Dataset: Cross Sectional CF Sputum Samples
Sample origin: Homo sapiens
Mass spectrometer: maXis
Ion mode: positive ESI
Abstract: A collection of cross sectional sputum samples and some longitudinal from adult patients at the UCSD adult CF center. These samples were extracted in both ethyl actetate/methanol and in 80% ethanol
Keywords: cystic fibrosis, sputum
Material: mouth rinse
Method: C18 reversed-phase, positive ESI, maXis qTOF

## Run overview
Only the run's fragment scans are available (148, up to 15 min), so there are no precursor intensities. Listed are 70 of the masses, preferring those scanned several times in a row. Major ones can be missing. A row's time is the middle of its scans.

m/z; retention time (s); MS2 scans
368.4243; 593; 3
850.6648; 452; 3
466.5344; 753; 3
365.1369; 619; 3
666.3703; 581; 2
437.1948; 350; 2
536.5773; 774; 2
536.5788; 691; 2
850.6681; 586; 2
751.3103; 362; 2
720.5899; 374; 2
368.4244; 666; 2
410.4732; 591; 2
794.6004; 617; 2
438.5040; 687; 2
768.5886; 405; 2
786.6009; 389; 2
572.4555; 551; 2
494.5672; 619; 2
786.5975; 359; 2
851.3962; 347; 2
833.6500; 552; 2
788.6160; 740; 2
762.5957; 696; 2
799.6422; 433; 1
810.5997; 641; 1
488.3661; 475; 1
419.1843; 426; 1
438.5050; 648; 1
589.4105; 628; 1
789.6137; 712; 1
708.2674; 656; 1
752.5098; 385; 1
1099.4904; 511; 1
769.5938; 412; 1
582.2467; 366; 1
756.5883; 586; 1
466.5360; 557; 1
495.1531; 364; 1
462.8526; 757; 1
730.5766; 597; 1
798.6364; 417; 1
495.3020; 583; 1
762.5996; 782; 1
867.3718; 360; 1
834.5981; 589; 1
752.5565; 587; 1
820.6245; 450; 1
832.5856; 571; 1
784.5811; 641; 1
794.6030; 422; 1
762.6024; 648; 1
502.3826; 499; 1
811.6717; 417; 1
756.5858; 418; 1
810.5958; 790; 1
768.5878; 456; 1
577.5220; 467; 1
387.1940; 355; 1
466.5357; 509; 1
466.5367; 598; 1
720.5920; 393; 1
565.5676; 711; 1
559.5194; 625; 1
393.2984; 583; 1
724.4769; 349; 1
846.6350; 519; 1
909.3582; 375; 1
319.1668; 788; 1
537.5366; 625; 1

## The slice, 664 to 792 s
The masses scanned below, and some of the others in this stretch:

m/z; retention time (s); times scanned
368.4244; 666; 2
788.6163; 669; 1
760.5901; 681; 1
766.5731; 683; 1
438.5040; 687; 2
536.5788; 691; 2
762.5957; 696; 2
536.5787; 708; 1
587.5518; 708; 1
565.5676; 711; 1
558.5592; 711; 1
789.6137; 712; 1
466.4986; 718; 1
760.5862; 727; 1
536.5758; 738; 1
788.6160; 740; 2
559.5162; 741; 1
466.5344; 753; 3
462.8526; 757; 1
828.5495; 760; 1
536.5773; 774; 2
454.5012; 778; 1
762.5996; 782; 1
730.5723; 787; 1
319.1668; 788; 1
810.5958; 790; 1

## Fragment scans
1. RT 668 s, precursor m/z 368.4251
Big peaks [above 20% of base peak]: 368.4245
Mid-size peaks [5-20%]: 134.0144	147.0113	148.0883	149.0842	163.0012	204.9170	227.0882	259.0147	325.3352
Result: Ion formula probably C25H54N+.

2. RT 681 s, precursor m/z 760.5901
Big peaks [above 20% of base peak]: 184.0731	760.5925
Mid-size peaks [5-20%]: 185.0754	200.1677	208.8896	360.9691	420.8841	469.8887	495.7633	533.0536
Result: A weak lead: PC 34:1, C42H82NO8P, [M+H]+. A better scan would help confirm this.

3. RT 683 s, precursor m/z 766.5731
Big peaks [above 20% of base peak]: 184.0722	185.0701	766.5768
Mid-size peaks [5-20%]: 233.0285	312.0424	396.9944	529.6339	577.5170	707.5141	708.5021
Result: Ion formula probably C44H81NO7P+. A better scan would help confirm this.

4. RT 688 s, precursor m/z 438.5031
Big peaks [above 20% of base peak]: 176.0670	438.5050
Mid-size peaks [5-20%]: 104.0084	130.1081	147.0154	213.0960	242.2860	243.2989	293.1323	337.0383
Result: Ion formula probably C30H64N+.

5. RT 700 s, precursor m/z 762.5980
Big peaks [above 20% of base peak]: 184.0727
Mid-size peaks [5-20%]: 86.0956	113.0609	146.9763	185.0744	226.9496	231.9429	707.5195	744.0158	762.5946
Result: Probably PC 34:0, C42H84NO8P, as [M+H]+.
Annotated peaks:
- 762.5946: C42H85NO8P+ (precursor)
- 86.0956: C5H12N+

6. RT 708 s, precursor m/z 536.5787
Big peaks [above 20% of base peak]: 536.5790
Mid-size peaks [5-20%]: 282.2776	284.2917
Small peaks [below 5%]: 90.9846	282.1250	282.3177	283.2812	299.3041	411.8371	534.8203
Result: Ion formula probably C36H74NO+. A better scan would help confirm this.

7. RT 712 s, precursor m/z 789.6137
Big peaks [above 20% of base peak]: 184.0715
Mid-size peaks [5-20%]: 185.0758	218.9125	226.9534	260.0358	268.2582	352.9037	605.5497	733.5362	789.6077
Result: Ion formula probably C43H86N2O8P+.

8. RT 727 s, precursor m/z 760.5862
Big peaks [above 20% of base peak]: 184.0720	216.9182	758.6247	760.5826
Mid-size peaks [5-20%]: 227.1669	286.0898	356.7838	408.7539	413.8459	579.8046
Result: Fragments are those of a phosphatidylcholine. Mass fits PC 34:1, C42H82NO8P, as [M+H]+.
Annotated peaks:
- 760.5826: C42H83NO8P+ (precursor)
- 227.1669: C16H21N+•

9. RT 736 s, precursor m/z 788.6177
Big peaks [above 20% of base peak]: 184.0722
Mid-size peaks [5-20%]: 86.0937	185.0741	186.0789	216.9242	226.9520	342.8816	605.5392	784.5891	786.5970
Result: Probably PC 36:1, C44H86NO8P, as [M+H]+.

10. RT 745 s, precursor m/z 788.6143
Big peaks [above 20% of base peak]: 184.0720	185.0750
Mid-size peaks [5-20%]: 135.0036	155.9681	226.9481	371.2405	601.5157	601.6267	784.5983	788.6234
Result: [M+H]+ of PC 36:1, C44H86NO8P (rule-based lipid annotation). Only the total of carbons and double bonds is known.
Annotated peaks:
- 788.6234: C44H87NO8P+ (precursor)
- 601.6267: C42H81O+
- 155.9681: CH3NO6P+

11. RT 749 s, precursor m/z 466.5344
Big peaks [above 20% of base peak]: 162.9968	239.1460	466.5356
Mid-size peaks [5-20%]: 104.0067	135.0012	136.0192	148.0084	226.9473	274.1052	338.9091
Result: Ion formula probably C32H68N+. Some main peaks are unassigned, so the spectrum may be mixed.

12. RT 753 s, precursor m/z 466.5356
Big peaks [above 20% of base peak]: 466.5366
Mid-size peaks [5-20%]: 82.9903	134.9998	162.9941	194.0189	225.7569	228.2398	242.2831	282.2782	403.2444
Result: Ion formula probably C32H68N+. A better scan would help confirm this.

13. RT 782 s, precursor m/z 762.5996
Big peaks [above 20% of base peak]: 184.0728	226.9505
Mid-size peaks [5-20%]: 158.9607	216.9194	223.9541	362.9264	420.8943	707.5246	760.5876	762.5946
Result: Fragments are those of a phosphatidylcholine. Mass fits PC 34:0, C42H84NO8P, as [M+H]+.

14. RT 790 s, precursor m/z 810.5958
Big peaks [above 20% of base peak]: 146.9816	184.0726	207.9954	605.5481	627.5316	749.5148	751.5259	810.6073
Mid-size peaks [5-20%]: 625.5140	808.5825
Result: A weak lead: PC 38:4, C46H84NO8P, [M+H]+.
Annotated peaks:
- 810.6073: C46H85NO8P+ (precursor)
- 751.5259: C43H76O8P+
- 627.5316: C41H71O4+
- 625.5140: C34H74O7P+
- 605.5481: C39H73O4+

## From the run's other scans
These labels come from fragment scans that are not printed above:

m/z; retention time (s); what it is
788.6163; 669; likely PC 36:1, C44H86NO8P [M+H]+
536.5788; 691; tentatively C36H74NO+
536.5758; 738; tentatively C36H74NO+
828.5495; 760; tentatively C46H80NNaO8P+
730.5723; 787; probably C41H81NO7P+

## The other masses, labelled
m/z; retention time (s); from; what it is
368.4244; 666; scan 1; tentatively C25H54N+
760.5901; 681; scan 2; tentatively PC 34:1, C42H82NO8P [M+H]+
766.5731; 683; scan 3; tentatively C44H81NO7P+
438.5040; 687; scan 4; tentatively C30H64N+
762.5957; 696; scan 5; likely PC 34:0, C42H84NO8P [M+H]+
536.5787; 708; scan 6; tentatively C36H74NO+
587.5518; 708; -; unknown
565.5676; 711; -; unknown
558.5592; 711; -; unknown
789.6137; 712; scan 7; tentatively C43H86N2O8P+
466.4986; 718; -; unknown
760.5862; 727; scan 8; PC 34:1, C42H82NO8P [M+H]+
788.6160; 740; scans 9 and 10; likely PC 36:1, C44H86NO8P [M+H]+
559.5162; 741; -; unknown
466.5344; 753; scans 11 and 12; tentatively C32H68N+ (the spectrum may be mixed)
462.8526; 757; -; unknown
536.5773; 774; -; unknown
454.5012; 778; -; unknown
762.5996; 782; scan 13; PC 34:0, C42H84NO8P [M+H]+
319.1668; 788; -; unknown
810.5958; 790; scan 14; tentatively PC 38:4, C46H84NO8P [M+H]+